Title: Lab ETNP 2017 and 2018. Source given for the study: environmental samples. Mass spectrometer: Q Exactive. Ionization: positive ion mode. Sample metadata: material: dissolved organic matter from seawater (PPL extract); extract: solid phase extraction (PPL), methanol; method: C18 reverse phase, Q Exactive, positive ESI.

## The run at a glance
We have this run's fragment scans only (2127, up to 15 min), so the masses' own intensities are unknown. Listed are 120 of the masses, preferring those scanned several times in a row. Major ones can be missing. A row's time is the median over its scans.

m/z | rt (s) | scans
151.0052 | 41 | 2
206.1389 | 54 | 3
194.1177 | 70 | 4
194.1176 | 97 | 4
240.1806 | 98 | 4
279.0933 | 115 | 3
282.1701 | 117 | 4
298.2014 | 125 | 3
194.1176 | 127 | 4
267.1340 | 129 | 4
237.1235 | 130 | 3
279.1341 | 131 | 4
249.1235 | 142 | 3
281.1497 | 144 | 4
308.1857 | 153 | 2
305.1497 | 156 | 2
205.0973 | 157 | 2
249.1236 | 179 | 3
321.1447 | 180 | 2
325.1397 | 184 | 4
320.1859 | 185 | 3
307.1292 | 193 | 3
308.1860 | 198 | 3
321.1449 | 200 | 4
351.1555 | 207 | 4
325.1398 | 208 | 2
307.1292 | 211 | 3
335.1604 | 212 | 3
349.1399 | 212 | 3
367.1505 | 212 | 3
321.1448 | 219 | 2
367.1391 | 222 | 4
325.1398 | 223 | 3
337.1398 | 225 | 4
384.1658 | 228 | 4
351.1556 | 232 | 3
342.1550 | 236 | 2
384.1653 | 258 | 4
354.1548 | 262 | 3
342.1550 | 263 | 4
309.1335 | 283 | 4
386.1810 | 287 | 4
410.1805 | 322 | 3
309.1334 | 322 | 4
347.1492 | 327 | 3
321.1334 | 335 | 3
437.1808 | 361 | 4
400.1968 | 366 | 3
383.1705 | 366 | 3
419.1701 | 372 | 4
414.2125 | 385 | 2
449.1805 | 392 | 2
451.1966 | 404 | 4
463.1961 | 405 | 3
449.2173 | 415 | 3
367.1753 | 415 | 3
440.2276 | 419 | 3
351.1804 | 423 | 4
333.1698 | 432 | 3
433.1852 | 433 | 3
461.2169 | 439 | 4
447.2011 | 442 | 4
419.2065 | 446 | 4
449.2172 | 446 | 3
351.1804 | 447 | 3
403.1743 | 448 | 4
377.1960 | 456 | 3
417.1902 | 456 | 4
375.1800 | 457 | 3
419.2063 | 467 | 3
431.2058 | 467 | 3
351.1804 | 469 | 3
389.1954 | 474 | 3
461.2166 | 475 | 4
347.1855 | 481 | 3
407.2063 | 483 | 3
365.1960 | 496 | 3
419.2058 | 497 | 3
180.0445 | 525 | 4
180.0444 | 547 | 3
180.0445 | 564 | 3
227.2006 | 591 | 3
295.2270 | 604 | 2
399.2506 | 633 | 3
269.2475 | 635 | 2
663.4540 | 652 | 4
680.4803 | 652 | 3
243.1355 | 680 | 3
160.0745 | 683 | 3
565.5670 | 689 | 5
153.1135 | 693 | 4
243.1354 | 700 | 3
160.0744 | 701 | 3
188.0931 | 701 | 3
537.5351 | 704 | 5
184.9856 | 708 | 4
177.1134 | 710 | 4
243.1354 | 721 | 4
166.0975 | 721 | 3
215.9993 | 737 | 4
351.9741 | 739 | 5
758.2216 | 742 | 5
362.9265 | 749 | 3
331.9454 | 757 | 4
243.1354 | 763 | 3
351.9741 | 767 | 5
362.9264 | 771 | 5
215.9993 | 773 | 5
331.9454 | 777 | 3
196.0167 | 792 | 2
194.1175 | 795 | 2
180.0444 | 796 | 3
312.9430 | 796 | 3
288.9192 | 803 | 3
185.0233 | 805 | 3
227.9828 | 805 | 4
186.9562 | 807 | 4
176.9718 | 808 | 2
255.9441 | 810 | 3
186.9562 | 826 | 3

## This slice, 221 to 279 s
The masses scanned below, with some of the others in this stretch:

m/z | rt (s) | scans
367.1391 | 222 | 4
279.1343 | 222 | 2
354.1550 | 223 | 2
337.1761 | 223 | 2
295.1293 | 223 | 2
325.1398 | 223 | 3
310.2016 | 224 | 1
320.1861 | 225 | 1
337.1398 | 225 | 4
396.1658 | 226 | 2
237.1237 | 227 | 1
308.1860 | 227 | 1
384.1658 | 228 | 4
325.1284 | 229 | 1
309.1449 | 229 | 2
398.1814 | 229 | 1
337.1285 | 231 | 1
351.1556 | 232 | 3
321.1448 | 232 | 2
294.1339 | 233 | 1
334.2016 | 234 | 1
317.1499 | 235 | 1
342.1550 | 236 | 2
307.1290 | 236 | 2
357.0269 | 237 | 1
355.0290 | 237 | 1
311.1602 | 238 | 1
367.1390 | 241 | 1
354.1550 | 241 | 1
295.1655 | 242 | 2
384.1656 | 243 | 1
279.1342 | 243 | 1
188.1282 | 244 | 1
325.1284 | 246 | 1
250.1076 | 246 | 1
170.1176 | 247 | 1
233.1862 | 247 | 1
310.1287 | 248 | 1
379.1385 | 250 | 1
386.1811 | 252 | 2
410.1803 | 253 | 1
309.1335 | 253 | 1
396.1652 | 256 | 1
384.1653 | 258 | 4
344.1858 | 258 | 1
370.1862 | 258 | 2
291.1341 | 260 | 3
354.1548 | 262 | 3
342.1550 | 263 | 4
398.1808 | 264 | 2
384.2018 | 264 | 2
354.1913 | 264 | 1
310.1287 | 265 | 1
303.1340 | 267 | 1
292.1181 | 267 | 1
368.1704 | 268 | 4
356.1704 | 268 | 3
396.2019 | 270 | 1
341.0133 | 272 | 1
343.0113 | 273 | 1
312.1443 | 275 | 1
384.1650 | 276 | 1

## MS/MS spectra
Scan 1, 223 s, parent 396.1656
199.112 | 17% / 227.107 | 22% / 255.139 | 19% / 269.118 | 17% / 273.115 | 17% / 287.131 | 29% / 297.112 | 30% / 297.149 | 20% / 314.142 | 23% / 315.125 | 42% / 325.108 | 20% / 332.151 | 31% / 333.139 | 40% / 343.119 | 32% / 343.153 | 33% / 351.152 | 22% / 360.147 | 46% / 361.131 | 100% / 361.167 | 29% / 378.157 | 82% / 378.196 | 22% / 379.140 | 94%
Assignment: Losses from the precursor: NH3 to 379.140.

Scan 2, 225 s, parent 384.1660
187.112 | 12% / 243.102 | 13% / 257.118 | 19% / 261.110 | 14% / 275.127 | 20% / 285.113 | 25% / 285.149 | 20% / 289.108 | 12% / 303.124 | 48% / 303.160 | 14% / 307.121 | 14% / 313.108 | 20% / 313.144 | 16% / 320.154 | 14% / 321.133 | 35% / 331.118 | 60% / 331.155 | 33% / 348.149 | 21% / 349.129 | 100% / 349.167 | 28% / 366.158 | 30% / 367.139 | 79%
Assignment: Ion C18H26NO8+, likely [M+NH4]+ of C18H22O8; structure open. Estimated probability 0.96.
Peaks: 187.112 = C13H15O+ | 243.102 = C15H15O3+ | 257.118 = C16H17O3+ | 285.113 = C17H17O4+ | 289.108 = C16H17O5+ | 303.124 = C17H19O5+ | 313.108 = C18H17O5+ | 321.133 = C17H21O6+ (CH5NO2 lost) | 331.118 = C18H19O6+ (2 H2O + NH3 lost) | 349.129 = C18H21O7+ (H2O + NH3 lost) | 367.139 = C18H23O8+ (NH3 lost)

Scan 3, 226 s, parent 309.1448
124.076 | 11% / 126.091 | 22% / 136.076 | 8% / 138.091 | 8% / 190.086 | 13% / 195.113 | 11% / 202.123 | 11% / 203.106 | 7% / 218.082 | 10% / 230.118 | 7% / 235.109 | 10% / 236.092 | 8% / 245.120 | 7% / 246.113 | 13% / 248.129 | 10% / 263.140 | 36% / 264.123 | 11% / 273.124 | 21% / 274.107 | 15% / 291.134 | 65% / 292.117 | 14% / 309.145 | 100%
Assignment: Ion formula C15H21N2O5+; adduct and structure open. Estimated probability 0.97.
Peaks: 124.076 = C7H10NO+ | 126.091 = C7H12NO+ | 136.076 = C8H10NO+ | 138.091 = C8H12NO+ | 190.086 = C11H12NO2+ | 195.113 = C10H15N2O2+ | 202.123 = C13H16NO+ | 218.082 = C12H12NO3+ (C3H9NO2 lost) | 230.118 = C14H16NO2+ (CH5NO3 lost) | 236.092 = C12H14NO4+ (C3H7NO lost) | 246.113 = C14H16NO3+ (CH5NO2 lost) | 248.129 = C14H18NO3+ (CH3NO2 lost) | 263.140 = C14H19N2O3+ (CH2O2 lost) | 264.123 = C14H18NO4+ (CH3NO lost) | 273.124 = C15H17N2O3+ (2 H2O lost) | 274.107 = C15H16NO4+ (H2O + NH3 lost) | 291.134 = C15H19N2O4+ (H2O lost) | 309.145 = precursor

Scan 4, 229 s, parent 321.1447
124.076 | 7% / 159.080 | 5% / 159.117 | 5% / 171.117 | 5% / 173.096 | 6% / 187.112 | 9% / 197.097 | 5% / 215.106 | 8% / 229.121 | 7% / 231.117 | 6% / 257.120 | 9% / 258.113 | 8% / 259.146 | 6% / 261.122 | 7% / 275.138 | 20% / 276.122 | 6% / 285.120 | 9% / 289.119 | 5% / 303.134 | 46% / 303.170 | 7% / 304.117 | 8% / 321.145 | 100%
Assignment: Ion formula C16H21N2O5+; adduct and structure open. Estimated probability 0.95.
Peaks: 124.076 = C7H10NO+ | 159.080 = C11H11O+ | 159.117 = C12H15+ | 171.117 = C13H15+ | 173.096 = C12H13O+ | 187.112 = C13H15O+ | 197.097 = C14H13O+ | 258.113 = C15H16NO3+ (CH5NO2 lost) | 276.122 = C15H18NO4+ (CH3NO lost) | 289.119 = C15H17N2O4+ (CH4O lost) | 303.134 = C16H19N2O4+ (H2O lost) | 321.145 = precursor

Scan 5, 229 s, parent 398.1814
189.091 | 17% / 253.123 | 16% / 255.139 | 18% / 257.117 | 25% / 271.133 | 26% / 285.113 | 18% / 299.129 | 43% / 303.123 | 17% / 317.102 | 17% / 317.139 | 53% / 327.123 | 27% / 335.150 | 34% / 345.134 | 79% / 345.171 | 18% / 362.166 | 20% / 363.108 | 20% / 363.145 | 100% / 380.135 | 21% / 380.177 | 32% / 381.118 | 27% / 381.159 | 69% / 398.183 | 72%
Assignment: Ion C19H28NO8+, likely [M+NH4]+ of C19H24O8; structure open. Estimated probability 0.96.
Peaks: 189.091 = C12H13O2+ | 253.123 = C17H17O2+ | 255.139 = C17H19O2+ | 257.117 = C16H17O3+ | 271.133 = C17H19O3+ | 299.129 = C18H19O4+ | 303.123 = C17H19O5+ | 317.102 = C17H17O6+ | 317.139 = C18H21O5+ | 327.123 = C19H19O5+ | 335.150 = C18H23O6+ (CH5NO2 lost) | 345.134 = C19H21O6+ (2 H2O + NH3 lost) | 363.145 = C19H23O7+ (H2O + NH3 lost) | 398.183 = precursor

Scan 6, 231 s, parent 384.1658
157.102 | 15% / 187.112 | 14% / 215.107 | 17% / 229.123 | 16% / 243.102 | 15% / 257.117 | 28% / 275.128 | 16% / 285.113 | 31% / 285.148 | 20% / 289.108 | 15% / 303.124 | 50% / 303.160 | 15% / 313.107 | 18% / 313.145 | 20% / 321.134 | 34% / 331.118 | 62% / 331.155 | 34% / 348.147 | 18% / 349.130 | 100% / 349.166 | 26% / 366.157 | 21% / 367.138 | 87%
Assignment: Ion formula C18H26NO8+; adduct and structure open. Estimated probability 1.00.
Peaks: 157.102 = C12H13+ | 187.112 = C13H15O+ | 215.107 = C14H15O2+ | 229.123 = C15H17O2+ | 243.102 = C15H15O3+ | 257.117 = C16H17O3+ | 275.128 = C16H19O4+ | 285.113 = C17H17O4+ | 289.108 = C16H17O5+ | 303.124 = C17H19O5+ | 313.107 = C18H17O5+ | 321.134 = C17H21O6+ (CH5NO2 lost) | 331.118 = C18H19O6+ (2 H2O + NH3 lost) | 349.130 = C18H21O7+ (H2O + NH3 lost) | 367.138 = C18H23O8+ (NH3 lost)

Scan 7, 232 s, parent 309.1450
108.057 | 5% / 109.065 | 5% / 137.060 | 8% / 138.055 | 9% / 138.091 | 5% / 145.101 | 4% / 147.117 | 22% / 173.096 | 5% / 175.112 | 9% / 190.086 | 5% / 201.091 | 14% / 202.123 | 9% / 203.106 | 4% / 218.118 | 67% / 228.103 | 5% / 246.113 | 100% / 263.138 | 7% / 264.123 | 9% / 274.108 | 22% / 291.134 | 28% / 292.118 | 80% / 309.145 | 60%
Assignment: Ion formula C15H21N2O5+; adduct and structure open. Estimated probability 0.99.
Peaks: 109.065 = C7H9O+ | 137.060 = C8H9O2+ | 138.055 = C7H8NO2+ | 138.091 = C8H12NO+ | 145.101 = C11H13+ | 147.117 = C11H15+ | 173.096 = C12H13O+ | 175.112 = C12H15O+ | 190.086 = C11H12NO2+ | 201.091 = C13H13O2+ | 202.123 = C13H16NO+ | 203.106 = C13H15O2+ | 218.118 = C13H16NO2+ (C2H5NO3 lost) | 228.103 = C14H14NO2+ | 246.113 = C14H16NO3+ (CH5NO2 lost) | 264.123 = C14H18NO4+ (CH3NO lost) | 274.108 = C15H16NO4+ (H2O + NH3 lost) | 291.134 = C15H19N2O4+ (H2O lost) | 292.118 = C15H18NO5+ (NH3 lost) | 309.145 = precursor

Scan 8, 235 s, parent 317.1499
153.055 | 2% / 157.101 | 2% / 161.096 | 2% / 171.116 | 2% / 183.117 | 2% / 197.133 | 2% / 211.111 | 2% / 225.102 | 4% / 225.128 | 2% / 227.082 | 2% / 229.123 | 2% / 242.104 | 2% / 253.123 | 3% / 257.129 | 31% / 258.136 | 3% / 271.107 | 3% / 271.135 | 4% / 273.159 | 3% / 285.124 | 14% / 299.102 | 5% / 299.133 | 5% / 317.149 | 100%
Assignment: Tentative composition C17H21N2O4+. Estimated probability 0.54.
Peaks: 153.055 = C8H9O3+ | 157.101 = C12H13+ | 161.096 = C11H13O+ | 171.116 = C13H15+ | 183.117 = C14H15+ | 197.133 = C15H17+ | 211.111 = C15H15O+ | 225.102 = C14H13N2O+ (C3H8O3 lost) | 225.128 = C16H17O+ (CH4N2O3 lost) | 227.082 = C13H11N2O2+ (C4H10O2 lost) | 229.123 = C15H17O2+ (C2H4N2O2 lost) | 257.129 = C15H17N2O2+ (C2H4O2 lost) | 273.159 = C16H21N2O2+ (CO2 lost) | 285.124 = C16H17N2O3+ (CH4O lost) | 317.149 = precursor

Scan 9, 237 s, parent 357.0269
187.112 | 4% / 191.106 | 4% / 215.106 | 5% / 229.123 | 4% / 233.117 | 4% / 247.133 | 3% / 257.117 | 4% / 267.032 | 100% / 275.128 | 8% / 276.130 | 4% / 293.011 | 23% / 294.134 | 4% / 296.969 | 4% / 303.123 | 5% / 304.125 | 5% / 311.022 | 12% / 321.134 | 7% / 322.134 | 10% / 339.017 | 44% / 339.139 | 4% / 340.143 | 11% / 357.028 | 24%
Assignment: Formula candidates: C14H13O9S+ 0.15. Losses from the precursor: H2O to 339.017, CH2O2 to 311.022, CH2O2 + H2O to 293.011.

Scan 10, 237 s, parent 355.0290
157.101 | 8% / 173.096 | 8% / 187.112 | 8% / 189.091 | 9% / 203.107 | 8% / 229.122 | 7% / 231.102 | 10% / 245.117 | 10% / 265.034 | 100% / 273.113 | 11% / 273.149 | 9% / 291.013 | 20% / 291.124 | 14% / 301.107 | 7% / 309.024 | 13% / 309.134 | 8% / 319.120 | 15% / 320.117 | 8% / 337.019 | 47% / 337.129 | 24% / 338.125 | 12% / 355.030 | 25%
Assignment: Formula candidates: C14H11O11+ 0.79; C14H16BrN2O4+ 0.20. Under C14H11O11+: assigned ions: 337.019 C14H9O10+, 309.024 C13H9O9+, 291.013 C13H7O8+, 265.034 C12H9O7+. Losses from the precursor: H2O to 337.019, CH2O2 to 309.024, CH2O2 + H2O to 291.013.

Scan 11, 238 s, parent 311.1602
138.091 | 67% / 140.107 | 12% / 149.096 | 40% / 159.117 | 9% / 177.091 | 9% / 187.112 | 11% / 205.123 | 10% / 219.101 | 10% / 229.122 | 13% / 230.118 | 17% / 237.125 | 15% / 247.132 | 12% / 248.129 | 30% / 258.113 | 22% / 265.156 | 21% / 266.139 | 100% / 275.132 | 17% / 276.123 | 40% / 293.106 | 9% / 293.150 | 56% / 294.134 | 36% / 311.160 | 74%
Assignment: Ion formula C15H23N2O5+; adduct and structure open. Estimated probability 0.99.
Peaks: 138.091 = C8H12NO+ | 140.107 = C8H14NO+ | 149.096 = C10H13O+ | 159.117 = C12H15+ | 177.091 = C11H13O2+ | 187.112 = C13H15O+ | 205.123 = C13H17O2+ | 219.101 = C13H15O3+ (C2H8N2O2 lost) | 230.118 = C14H16NO2+ | 248.129 = C14H18NO3+ (CH5NO2 lost) | 258.113 = C15H16NO3+ (2 H2O + NH3 lost) | 265.156 = C14H21N2O3+ (CH2O2 lost) | 266.139 = C14H20NO4+ (CH3NO lost) | 276.123 = C15H18NO4+ (H2O + NH3 lost) | 293.150 = C15H21N2O4+ (H2O lost) | 294.134 = C15H20NO5+ (NH3 lost) | 311.160 = precursor

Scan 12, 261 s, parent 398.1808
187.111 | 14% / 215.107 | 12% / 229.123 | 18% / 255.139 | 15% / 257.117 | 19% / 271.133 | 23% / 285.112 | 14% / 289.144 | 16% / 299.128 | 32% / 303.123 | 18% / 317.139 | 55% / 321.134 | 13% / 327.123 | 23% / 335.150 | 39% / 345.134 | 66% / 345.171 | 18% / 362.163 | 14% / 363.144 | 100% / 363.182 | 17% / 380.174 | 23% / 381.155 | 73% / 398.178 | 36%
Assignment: Ion C19H28NO8+, likely [M+NH4]+ of C19H24O8; structure open. Estimated probability 0.98.
Peaks: 187.111 = C13H15O+ | 215.107 = C14H15O2+ | 229.123 = C15H17O2+ | 255.139 = C17H19O2+ | 257.117 = C16H17O3+ | 271.133 = C17H19O3+ | 285.112 = C17H17O4+ | 289.144 = C17H21O4+ | 299.128 = C18H19O4+ | 303.123 = C17H19O5+ | 317.139 = C18H21O5+ | 321.134 = C17H21O6+ (C2H7NO2 lost) | 327.123 = C19H19O5+ | 335.150 = C18H23O6+ (CH5NO2 lost) | 345.134 = C19H21O6+ (2 H2O + NH3 lost) | 363.144 = C19H23O7+ (H2O + NH3 lost) | 381.155 = C19H25O8+ (NH3 lost) | 398.178 = precursor

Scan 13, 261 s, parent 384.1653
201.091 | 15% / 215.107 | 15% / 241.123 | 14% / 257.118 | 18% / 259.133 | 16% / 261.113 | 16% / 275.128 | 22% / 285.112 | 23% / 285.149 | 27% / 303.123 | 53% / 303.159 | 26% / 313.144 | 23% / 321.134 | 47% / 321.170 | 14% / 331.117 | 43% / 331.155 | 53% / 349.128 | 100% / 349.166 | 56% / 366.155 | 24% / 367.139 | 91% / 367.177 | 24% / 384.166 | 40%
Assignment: Ion formula C18H26NO8+; adduct and structure open. Estimated probability 1.00.
Peaks: 201.091 = C13H13O2+ | 215.107 = C14H15O2+ | 241.123 = C16H17O2+ | 257.118 = C16H17O3+ | 259.133 = C16H19O3+ | 261.113 = C15H17O4+ | 275.128 = C16H19O4+ | 285.112 = C17H17O4+ | 303.123 = C17H19O5+ | 321.134 = C17H21O6+ (CH5NO2 lost) | 331.117 = C18H19O6+ (2 H2O + NH3 lost) | 349.128 = C18H21O7+ (H2O + NH3 lost) | 366.155 = C18H24NO7+ (H2O lost) | 367.139 = C18H23O8+ (NH3 lost) | 384.166 = precursor

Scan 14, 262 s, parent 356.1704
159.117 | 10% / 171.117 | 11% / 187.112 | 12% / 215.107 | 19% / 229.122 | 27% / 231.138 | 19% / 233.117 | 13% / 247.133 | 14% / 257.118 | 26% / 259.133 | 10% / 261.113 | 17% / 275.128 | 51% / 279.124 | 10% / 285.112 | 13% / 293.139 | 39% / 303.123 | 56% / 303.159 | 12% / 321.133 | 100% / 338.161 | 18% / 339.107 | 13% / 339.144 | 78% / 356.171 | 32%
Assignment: Ion formula C17H26NO7+; adduct and structure open. Estimated probability 1.00.
Peaks: 159.117 = C12H15+ | 171.117 = C13H15+ | 187.112 = C13H15O+ | 215.107 = C14H15O2+ | 229.122 = C15H17O2+ | 231.138 = C15H19O2+ | 233.117 = C14H17O3+ | 247.133 = C15H19O3+ | 257.118 = C16H17O3+ | 259.133 = C16H19O3+ | 261.113 = C15H17O4+ | 275.128 = C16H19O4+ | 285.112 = C17H17O4+ | 293.139 = C16H21O5+ (CH5NO2 lost) | 303.123 = C17H19O5+ (2 H2O + NH3 lost) | 321.133 = C17H21O6+ (H2O + NH3 lost) | 338.161 = C17H24NO6+ (H2O lost) | 339.144 = C17H23O7+ (NH3 lost) | 356.171 = precursor

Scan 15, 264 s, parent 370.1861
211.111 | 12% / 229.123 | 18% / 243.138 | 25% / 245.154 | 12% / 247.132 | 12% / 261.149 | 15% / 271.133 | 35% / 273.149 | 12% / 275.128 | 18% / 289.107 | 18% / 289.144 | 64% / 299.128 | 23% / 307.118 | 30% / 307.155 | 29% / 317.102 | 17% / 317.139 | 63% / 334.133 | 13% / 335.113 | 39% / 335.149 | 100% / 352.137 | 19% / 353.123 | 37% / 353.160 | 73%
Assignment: Ion formula C18H28NO7+; adduct and structure open. Estimated probability 1.00.
Peaks: 211.111 = C15H15O+ | 229.123 = C15H17O2+ | 243.138 = C16H19O2+ | 245.154 = C16H21O2+ | 261.149 = C16H21O3+ | 271.133 = C17H19O3+ | 273.149 = C17H21O3+ | 275.128 = C16H19O4+ | 289.107 = C16H17O5+ | 289.144 = C17H21O4+ | 299.128 = C18H19O4+ | 307.118 = C16H19O6+ | 307.155 = C17H23O5+ (CH5NO2 lost) | 317.139 = C18H21O5+ (2 H2O + NH3 lost) | 335.149 = C18H23O6+ (H2O + NH3 lost) | 353.160 = C18H25O7+ (NH3 lost)

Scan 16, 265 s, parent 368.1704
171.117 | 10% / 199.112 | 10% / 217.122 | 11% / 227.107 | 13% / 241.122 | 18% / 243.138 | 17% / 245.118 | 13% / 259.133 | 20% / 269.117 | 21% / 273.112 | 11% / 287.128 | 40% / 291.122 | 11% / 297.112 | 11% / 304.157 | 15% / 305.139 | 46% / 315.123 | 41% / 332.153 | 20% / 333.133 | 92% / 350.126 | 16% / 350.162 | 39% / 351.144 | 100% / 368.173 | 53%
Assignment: Ion formula C18H26NO7+; adduct and structure open. Estimated probability 1.00.
Peaks: 171.117 = C13H15+ | 199.112 = C14H15O+ | 217.122 = C14H17O2+ | 227.107 = C15H15O2+ | 241.122 = C16H17O2+ | 243.138 = C16H19O2+ | 245.118 = C15H17O3+ | 259.133 = C16H19O3+ | 269.117 = C17H17O3+ | 273.112 = C16H17O4+ | 287.128 = C17H19O4+ | 297.112 = C18H17O4+ | 305.139 = C17H21O5+ (CH5NO2 lost) | 315.123 = C18H19O5+ (2 H2O + NH3 lost) | 333.133 = C18H21O6+ (H2O + NH3 lost) | 351.144 = C18H23O7+ (NH3 lost) | 368.173 = precursor

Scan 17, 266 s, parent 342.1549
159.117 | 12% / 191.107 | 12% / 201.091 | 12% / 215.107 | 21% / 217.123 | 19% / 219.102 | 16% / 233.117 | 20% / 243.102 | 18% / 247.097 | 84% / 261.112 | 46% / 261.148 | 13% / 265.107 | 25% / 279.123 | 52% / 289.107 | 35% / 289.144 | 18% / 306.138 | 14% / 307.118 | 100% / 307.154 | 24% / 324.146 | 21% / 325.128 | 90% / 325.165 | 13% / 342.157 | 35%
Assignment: Ion formula C16H24NO7+; adduct and structure open. Estimated probability 1.00.
Peaks: 159.117 = C12H15+ | 191.107 = C12H15O2+ | 201.091 = C13H13O2+ | 215.107 = C14H15O2+ | 217.123 = C14H17O2+ | 219.102 = C13H15O3+ | 233.117 = C14H17O3+ | 243.102 = C15H15O3+ | 247.097 = C14H15O4+ | 261.112 = C15H17O4+ | 265.107 = C14H17O5+ (C2H7NO2 lost) | 279.123 = C15H19O5+ (CH5NO2 lost) | 289.107 = C16H17O5+ (2 H2O + NH3 lost) | 307.118 = C16H19O6+ (H2O + NH3 lost) | 325.128 = C16H21O7+ (NH3 lost) | 342.157 = precursor

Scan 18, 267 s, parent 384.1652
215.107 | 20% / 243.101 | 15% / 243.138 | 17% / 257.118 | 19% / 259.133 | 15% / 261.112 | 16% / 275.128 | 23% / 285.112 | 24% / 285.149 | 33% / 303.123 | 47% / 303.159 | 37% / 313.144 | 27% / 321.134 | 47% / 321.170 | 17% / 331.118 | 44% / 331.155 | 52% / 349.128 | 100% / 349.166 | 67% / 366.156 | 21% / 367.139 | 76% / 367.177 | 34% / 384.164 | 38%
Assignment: Ion C18H26NO8+, likely [M+NH4]+ of C18H22O8; structure open. Estimated probability 0.97.
Peaks: 215.107 = C14H15O2+ | 243.101 = C15H15O3+ | 243.138 = C16H19O2+ | 257.118 = C16H17O3+ | 259.133 = C16H19O3+ | 261.112 = C15H17O4+ | 275.128 = C16H19O4+ | 285.112 = C17H17O4+ | 303.123 = C17H19O5+ | 321.134 = C17H21O6+ (CH5NO2 lost) | 331.118 = C18H19O6+ (2 H2O + NH3 lost) | 349.128 = C18H21O7+ (H2O + NH3 lost) | 367.139 = C18H23O8+ (NH3 lost) | 384.164 = precursor

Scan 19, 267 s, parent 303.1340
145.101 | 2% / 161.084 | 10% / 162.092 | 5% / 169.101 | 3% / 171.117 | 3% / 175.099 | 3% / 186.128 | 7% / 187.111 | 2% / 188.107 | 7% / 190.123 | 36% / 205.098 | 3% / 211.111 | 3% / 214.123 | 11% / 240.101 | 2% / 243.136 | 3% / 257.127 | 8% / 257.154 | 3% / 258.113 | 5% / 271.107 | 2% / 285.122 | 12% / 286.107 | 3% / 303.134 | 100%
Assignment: Ion C16H19N2O4+, likely [M+H]+ of C16H18N2O4; structure open. Estimated probability 0.83.
Structure candidates for C16H18N2O4 [M+H]+, most likely first: CCC1=CC2(CC)C3C(=O)NC(=O)C3C1C1C(=O)NC(=O)C12: 0.14 | other: 0.86
Peaks: 145.101 = C11H13+ | 161.084 = C10H11NO+• | 162.092 = C10H12NO+ | 169.101 = C13H13+ | 171.117 = C13H15+ | 186.128 = C13H16N+ | 187.111 = C13H15O+ | 188.107 = C12H14NO+ | 190.123 = C12H16NO+ | 205.098 = C11H13N2O2+ (C5H6O2 lost) | 211.111 = C15H15O+ (CH4N2O3 lost) | 214.123 = C14H16NO+ (C2H3NO3 lost) | 240.101 = C15H14NO2+ (CH5NO2 lost) | 258.113 = C15H16NO3+ (CH3NO lost) | 271.107 = C15H15N2O3+ (CH4O lost) | 286.107 = C16H16NO4+ (NH3 lost) | 303.134 = precursor

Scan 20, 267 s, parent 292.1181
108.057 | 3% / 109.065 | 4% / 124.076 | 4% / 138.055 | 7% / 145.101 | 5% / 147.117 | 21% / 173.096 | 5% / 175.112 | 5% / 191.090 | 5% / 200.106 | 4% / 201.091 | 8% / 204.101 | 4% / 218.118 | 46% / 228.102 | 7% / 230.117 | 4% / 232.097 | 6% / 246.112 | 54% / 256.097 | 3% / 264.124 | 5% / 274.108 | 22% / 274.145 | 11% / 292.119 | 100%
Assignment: Ion formula C15H18NO5+; adduct and structure open. Estimated probability 0.99.
Peaks: 109.065 = C7H9O+ | 124.076 = C7H10NO+ | 138.055 = C7H8NO2+ | 145.101 = C11H13+ | 147.117 = C11H15+ | 173.096 = C12H13O+ | 175.112 = C12H15O+ | 201.091 = C13H13O2+ (C2H5NO3 lost) | 218.118 = C13H16NO2+ (C2H2O3 lost) | 228.102 = C14H14NO2+ (CH2O2 + H2O lost) | 230.117 = C14H16NO2+ (CH2O3 lost) | 232.097 = C13H14NO3+ (C2H4O2 lost) | 246.112 = C14H16NO3+ (CH2O2 lost) | 256.097 = C15H14NO3+ (2 H2O lost) | 264.124 = C14H18NO4+ (CO lost) | 274.108 = C15H16NO4+ (H2O lost) | 292.119 = precursor

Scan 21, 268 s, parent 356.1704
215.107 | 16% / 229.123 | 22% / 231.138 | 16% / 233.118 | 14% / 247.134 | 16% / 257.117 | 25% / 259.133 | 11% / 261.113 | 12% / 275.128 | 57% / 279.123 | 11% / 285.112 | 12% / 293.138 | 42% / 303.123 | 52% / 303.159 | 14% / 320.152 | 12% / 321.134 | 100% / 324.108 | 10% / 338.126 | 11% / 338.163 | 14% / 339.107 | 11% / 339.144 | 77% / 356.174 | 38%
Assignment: Ion formula C17H26NO7+; adduct and structure open. Estimated probability 1.00.
Peaks: 215.107 = C14H15O2+ | 229.123 = C15H17O2+ | 231.138 = C15H19O2+ | 233.118 = C14H17O3+ | 247.134 = C15H19O3+ | 257.117 = C16H17O3+ | 259.133 = C16H19O3+ | 261.113 = C15H17O4+ | 275.128 = C16H19O4+ | 279.123 = C15H19O5+ (C2H7NO2 lost) | 285.112 = C17H17O4+ | 293.138 = C16H21O5+ (CH5NO2 lost) | 303.123 = C17H19O5+ (2 H2O + NH3 lost) | 321.134 = C17H21O6+ (H2O + NH3 lost) | 339.144 = C17H23O7+ (NH3 lost) | 356.174 = precursor

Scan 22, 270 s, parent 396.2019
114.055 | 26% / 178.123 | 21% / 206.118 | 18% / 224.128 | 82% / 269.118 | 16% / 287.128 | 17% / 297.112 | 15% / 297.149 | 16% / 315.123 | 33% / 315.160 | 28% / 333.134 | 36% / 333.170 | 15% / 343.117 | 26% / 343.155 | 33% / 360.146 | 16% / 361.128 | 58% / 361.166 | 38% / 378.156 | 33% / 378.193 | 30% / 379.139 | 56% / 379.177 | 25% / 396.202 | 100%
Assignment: Ion formula C20H30NO7+; adduct and structure open. Estimated probability 0.98.
Peaks: 178.123 = C11H16NO+ | 206.118 = C12H16NO2+ | 224.128 = C12H18NO3+ | 287.128 = C17H19O4+ | 297.112 = C18H17O4+ | 297.149 = C19H21O3+ | 315.123 = C18H19O5+ | 315.160 = C19H23O4+ | 333.134 = C18H21O6+ | 333.170 = C19H25O5+ (CH5NO2 lost) | 343.155 = C20H23O5+ (2 H2O + NH3 lost) | 361.166 = C20H25O6+ (H2O + NH3 lost) | 396.202 = precursor

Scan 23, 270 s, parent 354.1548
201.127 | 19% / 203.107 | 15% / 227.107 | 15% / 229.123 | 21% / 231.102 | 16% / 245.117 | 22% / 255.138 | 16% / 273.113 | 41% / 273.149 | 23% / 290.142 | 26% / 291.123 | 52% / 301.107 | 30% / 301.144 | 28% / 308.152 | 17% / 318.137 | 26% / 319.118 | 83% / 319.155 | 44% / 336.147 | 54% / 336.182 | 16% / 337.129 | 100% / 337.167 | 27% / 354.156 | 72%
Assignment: Ion formula C17H24NO7+; adduct and structure open. Estimated probability 1.00.
Peaks: 201.127 = C14H17O+ | 203.107 = C13H15O2+ | 227.107 = C15H15O2+ | 229.123 = C15H17O2+ | 231.102 = C14H15O3+ | 245.117 = C15H17O3+ | 273.113 = C16H17O4+ | 291.123 = C16H19O5+ (CH5NO2 lost) | 301.107 = C17H17O5+ (2 H2O + NH3 lost) | 319.118 = C17H19O6+ (H2O + NH3 lost) | 337.129 = C17H21O7+ (NH3 lost) | 354.156 = precursor

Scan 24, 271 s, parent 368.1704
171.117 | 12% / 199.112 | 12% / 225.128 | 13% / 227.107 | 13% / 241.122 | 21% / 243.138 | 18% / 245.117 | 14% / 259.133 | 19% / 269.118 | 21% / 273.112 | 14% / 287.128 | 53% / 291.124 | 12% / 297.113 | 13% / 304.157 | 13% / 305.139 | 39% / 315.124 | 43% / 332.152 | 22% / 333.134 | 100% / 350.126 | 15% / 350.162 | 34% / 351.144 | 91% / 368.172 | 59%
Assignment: Ion formula C18H26NO7+; adduct and structure open. Estimated probability 1.00.
Peaks: 171.117 = C13H15+ | 199.112 = C14H15O+ | 225.128 = C16H17O+ | 227.107 = C15H15O2+ | 241.122 = C16H17O2+ | 243.138 = C16H19O2+ | 245.117 = C15H17O3+ | 259.133 = C16H19O3+ | 269.118 = C17H17O3+ | 273.112 = C16H17O4+ | 287.128 = C17H19O4+ | 297.113 = C18H17O4+ | 305.139 = C17H21O5+ (CH5NO2 lost) | 315.124 = C18H19O5+ (2 H2O + NH3 lost) | 333.134 = C18H21O6+ (H2O + NH3 lost) | 351.144 = C18H23O7+ (NH3 lost) | 368.172 = precursor

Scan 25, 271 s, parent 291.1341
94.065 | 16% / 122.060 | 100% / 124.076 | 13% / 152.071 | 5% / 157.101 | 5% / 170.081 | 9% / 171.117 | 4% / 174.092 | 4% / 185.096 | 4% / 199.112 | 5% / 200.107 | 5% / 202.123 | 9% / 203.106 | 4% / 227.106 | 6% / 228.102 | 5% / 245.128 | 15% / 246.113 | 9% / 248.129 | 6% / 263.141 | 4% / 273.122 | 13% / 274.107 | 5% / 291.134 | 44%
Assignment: Ion formula C15H19N2O4+; adduct and structure open. Estimated probability 1.00.
Peaks: 94.065 = C6H8N+ | 122.060 = C7H8NO+ | 124.076 = C7H10NO+ | 152.071 = C8H10NO2+ | 157.101 = C12H13+ | 170.081 = C8H12NO3+ | 174.092 = C11H12NO+ | 185.096 = C13H13O+ | 199.112 = C14H15O+ (CH4N2O3 lost) | 200.107 = C13H14NO+ (C2H5NO3 lost) | 202.123 = C13H16NO+ (C2H3NO3 lost) | 228.102 = C14H14NO2+ (CH5NO2 lost) | 245.128 = C14H17N2O2+ (CH2O2 lost) | 246.113 = C14H16NO3+ (CH3NO lost) | 248.129 = C14H18NO3+ (HNCO lost) | 274.107 = C15H16NO4+ (NH3 lost) | 291.134 = precursor

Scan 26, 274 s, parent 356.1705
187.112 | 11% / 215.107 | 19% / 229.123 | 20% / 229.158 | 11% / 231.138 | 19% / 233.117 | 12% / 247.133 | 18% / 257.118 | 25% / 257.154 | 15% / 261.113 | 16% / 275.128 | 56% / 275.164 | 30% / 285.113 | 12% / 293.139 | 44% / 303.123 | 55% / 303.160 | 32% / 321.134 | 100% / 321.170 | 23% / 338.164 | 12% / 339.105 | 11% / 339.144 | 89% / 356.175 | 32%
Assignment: Ion C17H26NO7+, likely [M+NH4]+ of C17H22O7; structure open. Estimated probability 0.97.
Peaks: 187.112 = C13H15O+ | 215.107 = C14H15O2+ | 229.123 = C15H17O2+ | 229.158 = C16H21O+ | 231.138 = C15H19O2+ | 233.117 = C14H17O3+ | 247.133 = C15H19O3+ | 257.118 = C16H17O3+ | 261.113 = C15H17O4+ | 275.128 = C16H19O4+ | 285.113 = C17H17O4+ | 293.139 = C16H21O5+ (CH5NO2 lost) | 303.123 = C17H19O5+ (2 H2O + NH3 lost) | 321.134 = C17H21O6+ (H2O + NH3 lost) | 339.144 = C17H23O7+ (NH3 lost) | 356.175 = precursor

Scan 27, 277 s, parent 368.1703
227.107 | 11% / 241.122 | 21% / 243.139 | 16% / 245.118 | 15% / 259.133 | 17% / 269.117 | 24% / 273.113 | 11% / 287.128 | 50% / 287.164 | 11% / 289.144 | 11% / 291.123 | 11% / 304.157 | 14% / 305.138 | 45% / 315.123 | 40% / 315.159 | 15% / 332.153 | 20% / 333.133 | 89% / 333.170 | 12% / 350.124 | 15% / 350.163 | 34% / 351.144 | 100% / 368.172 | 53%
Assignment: Ion formula C18H26NO7+; adduct and structure open. Estimated probability 1.00.
Peaks: 227.107 = C15H15O2+ | 241.122 = C16H17O2+ | 243.139 = C16H19O2+ | 245.118 = C15H17O3+ | 259.133 = C16H19O3+ | 269.117 = C17H17O3+ | 273.113 = C16H17O4+ | 287.128 = C17H19O4+ | 289.144 = C17H21O4+ (CH5NO3 lost) | 291.123 = C16H19O5+ (C2H7NO2 lost) | 305.138 = C17H21O5+ (CH5NO2 lost) | 315.123 = C18H19O5+ (2 H2O + NH3 lost) | 333.133 = C18H21O6+ (H2O + NH3 lost) | 351.144 = C18H23O7+ (NH3 lost) | 368.172 = precursor

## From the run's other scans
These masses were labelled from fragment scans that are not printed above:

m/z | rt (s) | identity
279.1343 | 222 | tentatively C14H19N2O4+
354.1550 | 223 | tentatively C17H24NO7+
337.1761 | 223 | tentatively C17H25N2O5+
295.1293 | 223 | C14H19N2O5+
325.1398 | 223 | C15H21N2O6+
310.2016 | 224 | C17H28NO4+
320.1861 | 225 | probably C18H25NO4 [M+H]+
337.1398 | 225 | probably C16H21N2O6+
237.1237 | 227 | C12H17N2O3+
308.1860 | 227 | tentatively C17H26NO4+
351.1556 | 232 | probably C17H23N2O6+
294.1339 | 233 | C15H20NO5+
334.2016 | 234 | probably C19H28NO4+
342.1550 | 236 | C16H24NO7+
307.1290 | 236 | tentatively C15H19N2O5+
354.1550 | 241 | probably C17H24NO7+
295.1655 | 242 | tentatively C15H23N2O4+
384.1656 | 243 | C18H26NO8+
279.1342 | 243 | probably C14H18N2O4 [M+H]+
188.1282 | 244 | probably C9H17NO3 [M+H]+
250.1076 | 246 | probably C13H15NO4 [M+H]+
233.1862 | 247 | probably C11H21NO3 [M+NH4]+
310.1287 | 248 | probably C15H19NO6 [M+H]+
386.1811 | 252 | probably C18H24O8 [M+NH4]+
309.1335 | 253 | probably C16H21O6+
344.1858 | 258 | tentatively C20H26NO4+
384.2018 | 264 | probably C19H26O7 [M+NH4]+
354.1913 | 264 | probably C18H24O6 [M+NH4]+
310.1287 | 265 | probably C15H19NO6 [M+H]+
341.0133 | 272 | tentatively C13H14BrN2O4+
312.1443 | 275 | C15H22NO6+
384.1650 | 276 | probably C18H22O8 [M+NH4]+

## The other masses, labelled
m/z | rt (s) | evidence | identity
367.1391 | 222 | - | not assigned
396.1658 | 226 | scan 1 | not assigned
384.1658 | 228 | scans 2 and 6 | probably C18H22O8 [M+NH4]+
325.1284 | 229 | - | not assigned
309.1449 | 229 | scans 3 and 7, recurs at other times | C15H21N2O5+ (perhaps background, or a peak's tail)
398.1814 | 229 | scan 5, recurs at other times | probably C19H24O8 [M+NH4]+ (perhaps background, or a peak's tail)
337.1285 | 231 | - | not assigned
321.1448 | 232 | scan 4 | C16H21N2O5+
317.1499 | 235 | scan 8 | tentatively C17H21N2O4+
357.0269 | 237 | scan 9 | not assigned
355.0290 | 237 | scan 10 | not assigned
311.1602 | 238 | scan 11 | C15H23N2O5+
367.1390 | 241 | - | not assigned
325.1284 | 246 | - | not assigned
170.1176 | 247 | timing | probably [M+H-H2O]+ of the molecule that gives 188.1282 (C9H17NO3)
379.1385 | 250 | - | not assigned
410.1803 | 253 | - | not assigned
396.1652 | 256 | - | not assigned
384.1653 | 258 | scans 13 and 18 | probably C18H22O8 [M+NH4]+
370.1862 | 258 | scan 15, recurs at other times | C18H28NO7+ (perhaps background, or a peak's tail)
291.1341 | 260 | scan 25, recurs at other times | C15H19N2O4+ (perhaps background, or a peak's tail)
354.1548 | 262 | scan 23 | C17H24NO7+
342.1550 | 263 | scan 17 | C16H24NO7+
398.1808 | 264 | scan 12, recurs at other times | probably C19H24O8 [M+NH4]+ (perhaps background, or a peak's tail)
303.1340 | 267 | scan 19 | probably C16H18N2O4 [M+H]+
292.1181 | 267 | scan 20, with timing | probably [M+H-H2O]+ of the molecule that gives 310.1287 (C15H19NO6)
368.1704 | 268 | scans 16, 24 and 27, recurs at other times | C18H26NO7+ (perhaps background, or a peak's tail)
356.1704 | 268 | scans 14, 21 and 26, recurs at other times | probably C17H22O7 [M+NH4]+ (perhaps background, or a peak's tail)
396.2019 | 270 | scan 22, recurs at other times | C20H30NO7+ (perhaps background, or a peak's tail)
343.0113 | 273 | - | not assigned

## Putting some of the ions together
- At 244 s, 2 masses probably come from one molecule, C9H17NO3: 188.1282 [M+H]+ and 170.1176 [M+H-H2O]+.
- At 265 s, 2 masses probably come from one molecule, C15H19NO6: 310.1287 [M+H]+ and 292.1181 [M+H-H2O]+.